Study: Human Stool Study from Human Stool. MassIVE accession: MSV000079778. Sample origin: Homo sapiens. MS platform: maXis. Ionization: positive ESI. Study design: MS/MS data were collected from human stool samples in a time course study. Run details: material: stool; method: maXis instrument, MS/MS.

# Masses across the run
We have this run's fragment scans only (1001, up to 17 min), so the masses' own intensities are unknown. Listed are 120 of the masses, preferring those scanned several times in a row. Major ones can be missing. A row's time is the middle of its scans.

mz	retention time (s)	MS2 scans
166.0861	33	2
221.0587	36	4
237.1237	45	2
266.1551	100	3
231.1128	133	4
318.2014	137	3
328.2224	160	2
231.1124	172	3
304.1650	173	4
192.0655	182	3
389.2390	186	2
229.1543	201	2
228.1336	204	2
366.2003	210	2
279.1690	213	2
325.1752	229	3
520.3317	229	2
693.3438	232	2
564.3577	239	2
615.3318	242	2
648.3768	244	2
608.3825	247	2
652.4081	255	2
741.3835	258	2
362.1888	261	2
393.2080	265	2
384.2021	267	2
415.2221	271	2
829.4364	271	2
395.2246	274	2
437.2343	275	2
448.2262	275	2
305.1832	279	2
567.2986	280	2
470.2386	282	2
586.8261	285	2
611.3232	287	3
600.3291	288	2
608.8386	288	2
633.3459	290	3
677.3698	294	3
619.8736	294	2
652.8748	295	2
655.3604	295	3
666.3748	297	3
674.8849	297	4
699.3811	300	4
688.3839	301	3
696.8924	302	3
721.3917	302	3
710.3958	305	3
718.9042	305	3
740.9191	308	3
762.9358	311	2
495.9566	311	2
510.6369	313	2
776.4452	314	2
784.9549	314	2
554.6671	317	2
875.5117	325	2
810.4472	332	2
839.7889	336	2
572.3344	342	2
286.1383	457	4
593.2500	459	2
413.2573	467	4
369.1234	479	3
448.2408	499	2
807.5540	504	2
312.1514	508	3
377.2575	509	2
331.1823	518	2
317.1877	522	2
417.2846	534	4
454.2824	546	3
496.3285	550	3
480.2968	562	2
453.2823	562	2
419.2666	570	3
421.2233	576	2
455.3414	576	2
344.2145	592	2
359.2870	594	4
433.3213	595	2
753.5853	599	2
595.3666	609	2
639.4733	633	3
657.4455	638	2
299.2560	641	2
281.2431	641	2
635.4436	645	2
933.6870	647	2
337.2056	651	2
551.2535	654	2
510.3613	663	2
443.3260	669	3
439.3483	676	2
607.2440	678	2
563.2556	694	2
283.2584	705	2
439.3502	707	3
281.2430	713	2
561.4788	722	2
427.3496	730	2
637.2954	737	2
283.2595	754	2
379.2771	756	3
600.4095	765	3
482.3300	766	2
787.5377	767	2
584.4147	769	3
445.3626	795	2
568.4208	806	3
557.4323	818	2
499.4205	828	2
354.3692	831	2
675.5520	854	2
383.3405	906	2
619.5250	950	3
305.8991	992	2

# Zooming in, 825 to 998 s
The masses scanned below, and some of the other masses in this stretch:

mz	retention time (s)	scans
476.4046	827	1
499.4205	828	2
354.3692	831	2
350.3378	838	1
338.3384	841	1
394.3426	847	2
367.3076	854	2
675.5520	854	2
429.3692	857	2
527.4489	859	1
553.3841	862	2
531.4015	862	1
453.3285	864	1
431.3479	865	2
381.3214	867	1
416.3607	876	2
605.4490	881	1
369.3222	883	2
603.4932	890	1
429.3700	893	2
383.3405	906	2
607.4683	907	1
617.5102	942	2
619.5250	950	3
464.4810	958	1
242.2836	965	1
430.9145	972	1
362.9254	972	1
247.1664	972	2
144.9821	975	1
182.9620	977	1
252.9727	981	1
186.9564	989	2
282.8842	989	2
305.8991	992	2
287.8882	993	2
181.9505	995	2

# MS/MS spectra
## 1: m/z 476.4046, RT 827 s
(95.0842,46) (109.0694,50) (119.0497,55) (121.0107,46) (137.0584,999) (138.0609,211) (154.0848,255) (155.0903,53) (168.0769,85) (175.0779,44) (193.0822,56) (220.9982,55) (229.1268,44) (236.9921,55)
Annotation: Ion C30H54NO3+, likely [M+H]+ of C30H53NO3; structure open. This scan alone may not settle the call. Confidence 0.73.
Structure candidates for C30H53NO3 [M+H]+, most likely first:
N-[2-(3,4-dihydroxyphenyl)ethyl]docosanamide, CCCCCCCCCCCCCCCCCCCCCC(=O)NCCc1ccc(O)c(O)c1 (in silico): 17%
none of these: 83%
Fragment ions:
m/z 95.0842 C7H11+
m/z 119.0497 C8H7O+
m/z 137.0584 C8H9O2+
m/z 154.0848 C8H12NO2+

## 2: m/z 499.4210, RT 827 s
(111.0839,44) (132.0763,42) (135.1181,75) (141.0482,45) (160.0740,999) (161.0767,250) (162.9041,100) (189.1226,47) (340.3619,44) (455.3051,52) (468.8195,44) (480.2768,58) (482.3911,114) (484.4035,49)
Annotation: Likely N-behenoyl-5-hydroxytryptamide, CCCCCCCCCCCCCCCCCCCCCC(=O)NCCc1c[nH]c2ccc(O)cc12 or a close isomer (C32H54N2O2, [M+H]+). Confidence 0.74. Class: Indoles and derivatives.
Structure candidates for C32H54N2O2 [M+H]+, most likely first:
N-behenoyl-5-hydroxytryptamide, CCCCCCCCCCCCCCCCCCCCCC(=O)NCCc1c[nH]c2ccc(O)cc12: 48%
none of these: 52%
Fragment ions:
m/z 135.1181 C10H15+
m/z 160.0740 C10H10NO+

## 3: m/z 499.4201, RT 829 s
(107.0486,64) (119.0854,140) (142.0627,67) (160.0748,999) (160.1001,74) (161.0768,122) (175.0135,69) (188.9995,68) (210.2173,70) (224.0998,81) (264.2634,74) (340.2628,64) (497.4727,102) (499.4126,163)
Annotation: Tentatively N-behenoyl-5-hydroxytryptamide, CCCCCCCCCCCCCCCCCCCCCC(=O)NCCc1c[nH]c2ccc(O)cc12 or a related isomer (C32H54N2O2, [M+H]+). Confidence 0.68. Class: Indoles and derivatives. This scan alone may not settle the call.
Structure candidates for C32H54N2O2 [M+H]+, most likely first:
N-behenoyl-5-hydroxytryptamide, CCCCCCCCCCCCCCCCCCCCCC(=O)NCCc1c[nH]c2ccc(O)cc12: 36%
none of these: 64%
Fragment ions:
m/z 107.0486 C7H7O+
m/z 119.0854 C9H11+
m/z 160.0748 C10H10NO+
m/z 340.2628 C23H34NO+

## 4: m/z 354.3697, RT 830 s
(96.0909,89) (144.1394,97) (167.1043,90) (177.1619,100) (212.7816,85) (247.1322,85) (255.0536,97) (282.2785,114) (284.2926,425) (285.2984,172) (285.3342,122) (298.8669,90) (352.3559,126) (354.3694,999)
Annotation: Ion formula C23H48NO+; adduct and structure open. This scan alone may not settle the call.

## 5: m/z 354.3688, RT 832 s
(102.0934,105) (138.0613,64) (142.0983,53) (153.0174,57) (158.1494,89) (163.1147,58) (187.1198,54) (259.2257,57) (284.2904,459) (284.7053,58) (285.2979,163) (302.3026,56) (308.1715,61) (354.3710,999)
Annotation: Ion formula probably C23H48NO+. This scan alone may not settle the call.

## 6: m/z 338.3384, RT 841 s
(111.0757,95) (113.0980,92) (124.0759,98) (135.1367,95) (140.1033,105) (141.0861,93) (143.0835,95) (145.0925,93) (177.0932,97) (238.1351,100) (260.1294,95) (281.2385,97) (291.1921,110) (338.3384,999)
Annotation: Ion formula probably C22H44NO+. This scan alone may not settle the call.

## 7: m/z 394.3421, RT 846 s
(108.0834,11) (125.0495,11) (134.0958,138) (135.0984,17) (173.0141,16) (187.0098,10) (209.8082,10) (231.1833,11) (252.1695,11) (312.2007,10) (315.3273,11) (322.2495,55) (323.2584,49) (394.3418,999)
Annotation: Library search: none. Candidate ion formulas, none certain: C23H44N3O2+, score 0.12.

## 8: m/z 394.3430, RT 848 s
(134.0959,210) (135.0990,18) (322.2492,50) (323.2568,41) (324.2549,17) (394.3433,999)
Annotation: Likely DODPA, CC(C)(C)CC(C)(C)c1ccc(Nc2ccc(C(C)(C)CC(C)(C)C)cc2)cc1 (C28H43N, [M+H]+). Confidence 0.71. Class: Benzene and substituted derivatives.
Structure candidates for C28H43N [M+H]+, most likely first:
DODPA, CC(C)(C)CC(C)(C)c1ccc(Nc2ccc(C(C)(C)CC(C)(C)C)cc2)cc1: 71%
CCCCCC(C)(C)c1ccc(Nc2ccc(C(C)(C)CCCCC)cc2)cc1: 12%
CCC(C)(C)C(C)(C)c1ccc(Nc2ccc(C(C)(C)C(C)(C)CC)cc2)cc1: 4%
none of these: 13%
Fragment ions:
m/z 134.0959 C9H12N+
m/z 322.2492 C23H32N+
m/z 394.3433 precursor

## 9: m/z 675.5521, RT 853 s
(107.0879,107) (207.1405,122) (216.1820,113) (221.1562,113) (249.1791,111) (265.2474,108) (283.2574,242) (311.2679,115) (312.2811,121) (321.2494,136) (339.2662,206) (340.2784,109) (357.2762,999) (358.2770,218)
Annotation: Ion C42H75O6+, likely [M+H]+ of C42H74O6; structure open. Confidence 0.83. Class: Steroids and steroid derivatives. This scan alone may not settle the call.
Structure candidates for C42H74O6 [M+H]+, most likely first:
CCCCCCC(O)CCCCCCCCCCC(=O)OC1CCC2(C)C(CCC3C2CC(O)C2(C)C(C(C)CCC(=O)O)CCC32)C1 (in silico): 7%
CCCCCCC(O)CCCCCCCCCCC(=O)OC1CCC2(C)C(C1)CC(O)C1C2CCC2(C)C(C(C)CCC(=O)O)CCC12 (in silico): 5%
none of these: 88%
Fragment ions:
m/z 207.1405 C13H19O2+
m/z 221.1562 C14H21O2+
m/z 339.2662 C24H35O+
m/z 357.2762 C24H37O2+

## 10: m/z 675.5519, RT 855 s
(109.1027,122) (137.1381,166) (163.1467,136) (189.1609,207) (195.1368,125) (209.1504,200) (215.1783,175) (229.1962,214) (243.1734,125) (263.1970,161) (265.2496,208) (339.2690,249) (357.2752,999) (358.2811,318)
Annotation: Ion formula probably C42H75O6+. Confidence 0.87. Class: Steroids and steroid derivatives. This scan alone may not settle the call.
Fragment ions:
m/z 109.1027 C8H13+
m/z 163.1467 C12H19+
m/z 195.1368 C12H19O2+
m/z 215.1783 C16H23+
m/z 229.1962 C17H25+
m/z 243.1734 C17H23O+
m/z 265.2496 C18H33O+
m/z 339.2690 C24H35O+
m/z 357.2752 C24H37O2+

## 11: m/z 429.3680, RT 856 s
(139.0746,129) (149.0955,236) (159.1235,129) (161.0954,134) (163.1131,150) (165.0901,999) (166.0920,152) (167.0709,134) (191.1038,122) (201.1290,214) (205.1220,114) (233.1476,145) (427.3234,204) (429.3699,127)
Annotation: Ion formula C29H49O2+; adduct and structure open. This scan alone may not settle the call. Confidence 0.91.
Fragment ions:
m/z 139.0746 C8H11O2+
m/z 149.0955 C10H13O+
m/z 161.0954 C11H13O+
m/z 163.1131 C11H15O+
m/z 165.0901 C10H13O2+
m/z 201.1290 C14H17O+
m/z 205.1220 C13H17O2+
m/z 429.3699 precursor

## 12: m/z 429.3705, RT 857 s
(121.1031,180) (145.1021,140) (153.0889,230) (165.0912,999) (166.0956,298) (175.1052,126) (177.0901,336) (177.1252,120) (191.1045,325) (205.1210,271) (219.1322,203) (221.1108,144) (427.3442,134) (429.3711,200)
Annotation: Ion formula probably C29H49O2+. Confidence 0.78.
Fragment ions:
m/z 121.1031 C9H13+
m/z 145.1021 C11H13+
m/z 165.0912 C10H13O2+
m/z 177.0901 C11H13O2+
m/z 191.1045 C12H15O2+
m/z 205.1210 C13H17O2+
m/z 429.3711 precursor

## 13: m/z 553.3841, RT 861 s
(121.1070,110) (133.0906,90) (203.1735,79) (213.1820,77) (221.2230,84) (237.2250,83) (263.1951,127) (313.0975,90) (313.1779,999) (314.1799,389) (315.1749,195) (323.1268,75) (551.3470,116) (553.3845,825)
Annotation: Ion formula probably C35H53O5+. This scan alone may not settle the call. Confidence 0.76.
Structure candidates for C35H52O5 [M+H]+, most likely first:
8-Hydroxyhyperforin 8,1-hemiacetal, CC(C)=CCCC1(C)C(CC=C(C)C)CC2(CC=C(C)C)C(=O)C3(CC=C(C)C)OC2(O)C1(C(=O)C(C)C)C3=O: 10%
none of these: 90%
Fragment ions:
m/z 313.1779 C20H25O3+
m/z 553.3845 precursor

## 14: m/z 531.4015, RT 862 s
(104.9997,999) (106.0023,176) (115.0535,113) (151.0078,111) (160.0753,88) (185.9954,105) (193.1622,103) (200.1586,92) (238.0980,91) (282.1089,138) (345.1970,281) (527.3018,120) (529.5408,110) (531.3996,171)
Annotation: Ion C30H59O5S+, likely [M+H]+ of C30H58O5S; structure open. This scan alone may not settle the call. Confidence 0.70.
Structure candidates for C30H58O5S [M+H]+, most likely first:
Didodecyl 3,3'-sulphinylbispropionate, CCCCCCCCCCCCOC(=O)CC[S+]([O-])CCC(=O)OCCCCCCCCCCCC: 18%
CCCCCCCCCCCCOC(=O)CCSCCC(=O)OCCCCCCC(O)CCCCC: 12%
none of these: 70%
Fragment ions:
m/z 104.9997 C3H5O2S+
m/z 115.0535 C9H7+
m/z 151.0078 C4H7O4S+

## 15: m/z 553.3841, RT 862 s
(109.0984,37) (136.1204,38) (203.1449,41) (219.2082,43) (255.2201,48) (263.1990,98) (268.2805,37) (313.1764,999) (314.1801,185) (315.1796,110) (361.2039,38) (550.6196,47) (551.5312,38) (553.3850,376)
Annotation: Elutes with scan 14, and together they fit one molecule, C30H58O5S, as [M+H]+ there and [M+Na]+ here. The ion is then C30H58NaO5S+.

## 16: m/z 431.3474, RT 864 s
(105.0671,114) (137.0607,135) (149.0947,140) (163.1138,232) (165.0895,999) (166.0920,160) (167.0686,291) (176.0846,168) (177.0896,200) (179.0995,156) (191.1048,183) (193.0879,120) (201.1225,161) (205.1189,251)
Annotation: Ion formula probably C28H47O3+. This scan alone may not settle the call. Confidence 0.70.
Fragment ions:
m/z 137.0607 C8H9O2+
m/z 149.0947 C10H13O+
m/z 165.0895 C10H13O2+
m/z 167.0686 C9H11O3+
m/z 177.0896 C11H13O2+
m/z 191.1048 C12H15O2+
m/z 193.0879 C11H13O3+

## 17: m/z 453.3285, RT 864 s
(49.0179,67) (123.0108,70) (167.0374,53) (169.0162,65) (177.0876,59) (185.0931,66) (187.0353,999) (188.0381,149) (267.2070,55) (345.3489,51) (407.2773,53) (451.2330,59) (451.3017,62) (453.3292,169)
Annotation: Ion formula probably C28H46NaO3+. Another ion of the same compound would help confirm this. Confidence 0.61.
Fragment ions:
m/z 177.0876 C9H14NaO2+
m/z 185.0931 C11H14NaO+
m/z 187.0353 C9H8NaO3+
m/z 453.3292 precursor

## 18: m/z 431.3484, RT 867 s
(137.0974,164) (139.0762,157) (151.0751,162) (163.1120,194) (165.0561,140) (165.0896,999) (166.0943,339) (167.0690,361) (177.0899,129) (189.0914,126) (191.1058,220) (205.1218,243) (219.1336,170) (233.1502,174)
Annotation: Ion formula probably C28H47O3+. This scan alone may not settle the call. Confidence 0.56.
Fragment ions:
m/z 137.0974 C9H13O+
m/z 139.0762 C8H11O2+
m/z 151.0751 C9H11O2+
m/z 163.1120 C11H15O+
m/z 165.0561 C9H9O3+
m/z 165.0896 C10H13O2+
m/z 167.0690 C9H11O3+
m/z 177.0899 C11H13O2+
m/z 189.0914 C12H13O2+
m/z 191.1058 C12H15O2+
m/z 205.1218 C13H17O2+

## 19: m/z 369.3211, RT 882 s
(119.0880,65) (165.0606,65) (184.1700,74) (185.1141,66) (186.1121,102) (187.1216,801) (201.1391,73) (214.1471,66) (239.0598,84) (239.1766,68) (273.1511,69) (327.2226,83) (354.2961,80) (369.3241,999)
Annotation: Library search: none. Candidate ion formulas, none certain: C20H41N4O2+, score 0.08.

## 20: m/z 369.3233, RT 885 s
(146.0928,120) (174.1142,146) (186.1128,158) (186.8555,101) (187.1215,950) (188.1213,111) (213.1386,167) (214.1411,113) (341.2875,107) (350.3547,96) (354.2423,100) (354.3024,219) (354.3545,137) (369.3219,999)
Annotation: Ion formula probably C25H41N2+. This scan alone may not settle the call. Confidence 0.73.
Fragment ions:
m/z 187.1215 C12H15N2+
m/z 213.1386 C14H17N2+

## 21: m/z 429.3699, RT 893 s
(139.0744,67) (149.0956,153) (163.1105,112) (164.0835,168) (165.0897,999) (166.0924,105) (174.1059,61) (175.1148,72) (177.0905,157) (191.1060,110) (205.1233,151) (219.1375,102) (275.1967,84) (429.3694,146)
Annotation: Ion formula probably C29H49O2+. Confidence 0.77.
Fragment ions:
m/z 139.0744 C8H11O2+
m/z 149.0956 C10H13O+
m/z 163.1105 C11H15O+
m/z 165.0897 C10H13O2+
m/z 177.0905 C11H13O2+
m/z 191.1060 C12H15O2+
m/z 205.1233 C13H17O2+
m/z 219.1375 C14H19O2+
m/z 429.3694 precursor

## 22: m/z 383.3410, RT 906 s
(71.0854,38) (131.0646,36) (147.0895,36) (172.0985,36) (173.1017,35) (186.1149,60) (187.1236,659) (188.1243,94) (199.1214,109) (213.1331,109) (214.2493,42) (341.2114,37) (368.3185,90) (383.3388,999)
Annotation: Ion formula probably C26H43N2+. This scan alone may not settle the call. Confidence 0.71.
Fragment ions:
m/z 71.0854 C5H11+
m/z 187.1236 C12H15N2+
m/z 199.1214 C13H15N2+
m/z 383.3388 precursor

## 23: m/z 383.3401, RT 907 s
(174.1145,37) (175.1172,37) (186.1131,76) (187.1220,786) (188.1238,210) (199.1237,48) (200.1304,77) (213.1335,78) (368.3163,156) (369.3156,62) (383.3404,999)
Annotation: Ion formula probably C26H43N2+. Confidence 0.63.
Fragment ions:
m/z 187.1220 C12H15N2+
m/z 199.1237 C13H15N2+
m/z 383.3404 precursor

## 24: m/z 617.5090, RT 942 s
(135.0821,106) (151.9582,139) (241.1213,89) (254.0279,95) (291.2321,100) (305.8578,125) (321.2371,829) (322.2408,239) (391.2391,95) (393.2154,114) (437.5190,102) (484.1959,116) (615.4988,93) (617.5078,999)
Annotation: Ion formula C37H70NaO5+; adduct and structure open. This scan alone may not settle the call.

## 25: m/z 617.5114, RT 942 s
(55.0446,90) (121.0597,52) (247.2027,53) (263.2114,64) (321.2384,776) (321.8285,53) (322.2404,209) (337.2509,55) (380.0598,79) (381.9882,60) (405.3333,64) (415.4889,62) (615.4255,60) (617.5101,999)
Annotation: Ion C37H70NaO5+, likely [M+Na]+ of C37H70O5; structure open. This scan alone may not settle the call. Confidence 0.90.
Fragment ions:
m/z 247.2027 C15H28NaO+
m/z 321.2384 C18H34NaO3+
m/z 617.5101 precursor

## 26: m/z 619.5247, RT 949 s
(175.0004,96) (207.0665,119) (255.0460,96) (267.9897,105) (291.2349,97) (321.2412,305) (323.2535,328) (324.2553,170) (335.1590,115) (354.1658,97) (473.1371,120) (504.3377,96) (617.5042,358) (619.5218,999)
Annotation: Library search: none. Candidate ion formulas, none certain: C34H71N2O7+, score 0.09.

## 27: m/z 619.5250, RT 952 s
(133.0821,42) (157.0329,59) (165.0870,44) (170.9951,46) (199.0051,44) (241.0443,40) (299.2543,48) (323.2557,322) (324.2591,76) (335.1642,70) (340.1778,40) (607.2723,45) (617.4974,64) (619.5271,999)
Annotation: Ion formula probably C37H70NaO5+. What was isolated is the M+2 isotope of that ion.

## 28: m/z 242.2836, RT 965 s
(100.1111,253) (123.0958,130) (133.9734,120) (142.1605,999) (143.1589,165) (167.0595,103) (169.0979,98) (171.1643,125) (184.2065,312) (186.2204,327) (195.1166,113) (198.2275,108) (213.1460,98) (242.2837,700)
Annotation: Ion formula C16H36N+; adduct and structure open. Confidence 0.98. Class: Organonitrogen compounds. This scan alone may not settle the call.
Fragment ions:
m/z 100.1111 C6H14N+
m/z 142.1605 C9H20N+
m/z 184.2065 C12H26N+
m/z 186.2204 C12H28N+
m/z 242.2837 precursor

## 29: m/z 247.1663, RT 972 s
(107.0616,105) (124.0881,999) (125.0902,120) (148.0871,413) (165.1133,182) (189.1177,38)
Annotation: Ion formula probably C12H19N6+. Confidence 0.74.
Fragment ions:
m/z 107.0616 C6H7N2+
m/z 124.0881 C6H10N3+
m/z 148.0871 C8H10N3+
m/z 165.1133 C8H13N4+

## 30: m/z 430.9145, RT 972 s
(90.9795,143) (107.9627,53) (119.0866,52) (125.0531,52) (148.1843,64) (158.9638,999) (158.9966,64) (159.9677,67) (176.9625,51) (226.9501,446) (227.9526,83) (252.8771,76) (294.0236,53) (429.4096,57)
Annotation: Reads as salt cluster ion. This scan alone may not settle the call. Confidence 0.73.

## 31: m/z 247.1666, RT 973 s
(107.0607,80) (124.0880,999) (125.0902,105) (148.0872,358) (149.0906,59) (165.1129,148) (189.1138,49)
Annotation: Ion formula probably C12H19N6+. Confidence 0.74.
Fragment ions:
m/z 107.0607 C6H7N2+
m/z 124.0880 C6H10N3+
m/z 148.0872 C8H10N3+
m/z 165.1129 C8H13N4+
m/z 189.1138 C10H13N4+

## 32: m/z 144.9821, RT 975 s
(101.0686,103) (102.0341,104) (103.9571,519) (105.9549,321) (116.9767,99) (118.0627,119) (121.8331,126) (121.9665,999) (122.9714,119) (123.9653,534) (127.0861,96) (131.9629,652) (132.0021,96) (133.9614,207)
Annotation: Reads as inorganic or metal-containing ion. Confidence 0.80.

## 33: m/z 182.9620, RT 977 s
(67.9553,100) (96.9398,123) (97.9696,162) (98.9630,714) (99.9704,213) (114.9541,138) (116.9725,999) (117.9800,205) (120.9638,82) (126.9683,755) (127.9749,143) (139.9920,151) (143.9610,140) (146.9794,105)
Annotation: Reads as inorganic or metal-containing ion. Confidence 0.80.

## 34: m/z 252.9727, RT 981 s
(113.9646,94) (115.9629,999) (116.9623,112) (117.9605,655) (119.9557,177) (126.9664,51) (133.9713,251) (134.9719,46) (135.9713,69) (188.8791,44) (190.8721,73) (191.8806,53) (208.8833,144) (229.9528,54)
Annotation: Reads as inorganic or metal-containing ion. Confidence 0.80.

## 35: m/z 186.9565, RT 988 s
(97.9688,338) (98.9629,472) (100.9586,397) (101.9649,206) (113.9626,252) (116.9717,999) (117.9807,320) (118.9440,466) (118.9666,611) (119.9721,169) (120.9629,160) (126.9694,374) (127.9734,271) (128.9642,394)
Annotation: Reads as inorganic or metal-containing ion. Confidence 0.80.

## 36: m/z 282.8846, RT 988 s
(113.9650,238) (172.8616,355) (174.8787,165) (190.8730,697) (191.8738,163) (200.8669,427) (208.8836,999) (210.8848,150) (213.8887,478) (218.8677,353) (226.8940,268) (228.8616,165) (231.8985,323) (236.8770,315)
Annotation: Reads as inorganic or metal-containing ion. Confidence 0.80.

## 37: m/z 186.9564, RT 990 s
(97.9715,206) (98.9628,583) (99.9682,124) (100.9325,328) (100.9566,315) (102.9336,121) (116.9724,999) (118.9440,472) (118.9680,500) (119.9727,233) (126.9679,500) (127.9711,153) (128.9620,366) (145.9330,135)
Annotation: Reads as inorganic or metal-containing ion. Confidence 0.80.

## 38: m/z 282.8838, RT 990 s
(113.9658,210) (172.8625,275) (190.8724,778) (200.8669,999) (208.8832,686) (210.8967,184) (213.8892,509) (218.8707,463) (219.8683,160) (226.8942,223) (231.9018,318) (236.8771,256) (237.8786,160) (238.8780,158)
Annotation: Reads as inorganic or metal-containing ion. Confidence 0.80.

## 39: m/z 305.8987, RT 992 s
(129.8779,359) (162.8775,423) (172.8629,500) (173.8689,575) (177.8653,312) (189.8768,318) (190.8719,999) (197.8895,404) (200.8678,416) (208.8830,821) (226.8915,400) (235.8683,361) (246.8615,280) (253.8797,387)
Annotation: Reads as inorganic or metal-containing ion. Confidence 0.80.

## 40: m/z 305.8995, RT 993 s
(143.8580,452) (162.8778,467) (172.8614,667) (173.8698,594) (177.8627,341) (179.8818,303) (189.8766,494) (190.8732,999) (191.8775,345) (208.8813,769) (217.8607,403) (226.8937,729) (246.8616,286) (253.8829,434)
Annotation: Reads as inorganic or metal-containing ion. This scan alone may not settle the call. Confidence 0.78.

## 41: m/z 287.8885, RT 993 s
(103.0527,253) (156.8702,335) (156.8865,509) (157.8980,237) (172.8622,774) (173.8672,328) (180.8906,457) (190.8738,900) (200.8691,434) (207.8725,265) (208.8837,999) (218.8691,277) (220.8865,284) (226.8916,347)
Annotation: Reads as inorganic or metal-containing ion. This scan alone may not settle the call. Confidence 0.78.

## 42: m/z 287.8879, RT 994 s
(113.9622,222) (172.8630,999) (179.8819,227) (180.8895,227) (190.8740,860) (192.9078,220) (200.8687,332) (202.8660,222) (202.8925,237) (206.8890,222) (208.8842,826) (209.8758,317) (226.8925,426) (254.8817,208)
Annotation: Reads as inorganic or metal-containing ion. This scan alone may not settle the call. Confidence 0.76.

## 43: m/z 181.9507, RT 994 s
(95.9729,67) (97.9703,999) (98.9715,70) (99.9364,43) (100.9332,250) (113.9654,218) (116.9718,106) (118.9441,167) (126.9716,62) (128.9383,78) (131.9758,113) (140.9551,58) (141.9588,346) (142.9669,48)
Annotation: Reads as inorganic or metal-containing ion. Confidence 0.80.

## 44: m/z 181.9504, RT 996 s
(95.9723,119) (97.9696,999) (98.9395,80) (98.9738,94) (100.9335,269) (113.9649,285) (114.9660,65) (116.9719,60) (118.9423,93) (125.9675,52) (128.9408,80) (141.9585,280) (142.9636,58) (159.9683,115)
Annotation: Reads as inorganic or metal-containing ion. Confidence 0.80.

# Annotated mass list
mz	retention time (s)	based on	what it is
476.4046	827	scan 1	probably C30H53NO3 [M+H]+
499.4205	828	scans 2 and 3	likely N-behenoyl-5-hydroxytryptamide or an isomer, C32H54N2O2 [M+H]+
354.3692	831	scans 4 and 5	probably C23H48NO+
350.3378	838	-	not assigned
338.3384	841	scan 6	tentatively C22H44NO+
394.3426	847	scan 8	likely DODPA, C28H43N [M+H]+, usually a lab contaminant
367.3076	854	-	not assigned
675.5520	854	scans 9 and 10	probably C42H74O6 [M+H]+
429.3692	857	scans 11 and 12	probably C29H49O2+
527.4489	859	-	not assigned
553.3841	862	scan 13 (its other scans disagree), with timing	tentatively C35H53O5+, though it may just be [M+Na]+ of the molecule that gives 531.4015 (C30H58O5S)
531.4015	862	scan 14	probably C30H58O5S [M+H]+
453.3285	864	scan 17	tentatively C28H46NaO3+
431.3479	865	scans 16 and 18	tentatively C28H47O3+
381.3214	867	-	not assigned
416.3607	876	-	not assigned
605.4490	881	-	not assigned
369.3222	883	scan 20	tentatively C25H41N2+
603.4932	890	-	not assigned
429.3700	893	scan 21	tentatively C29H49O2+
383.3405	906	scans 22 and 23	tentatively C26H43N2+
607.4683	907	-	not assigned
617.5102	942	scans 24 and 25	probably C37H70O5 [M+Na]+
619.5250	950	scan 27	perhaps an isotope peak of C37H70NaO5+
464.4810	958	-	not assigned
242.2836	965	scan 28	probably C16H36N+
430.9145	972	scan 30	probably a salt cluster ion
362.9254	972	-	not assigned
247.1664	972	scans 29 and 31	tentatively C12H19N6+
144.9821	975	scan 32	probably an inorganic or metal-containing ion
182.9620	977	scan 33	probably an inorganic or metal-containing ion
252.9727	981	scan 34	probably an inorganic or metal-containing ion
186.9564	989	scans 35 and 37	probably an inorganic or metal-containing ion
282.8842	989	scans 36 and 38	probably an inorganic or metal-containing ion
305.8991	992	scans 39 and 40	probably an inorganic or metal-containing ion
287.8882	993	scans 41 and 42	probably an inorganic or metal-containing ion
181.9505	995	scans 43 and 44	probably an inorganic or metal-containing ion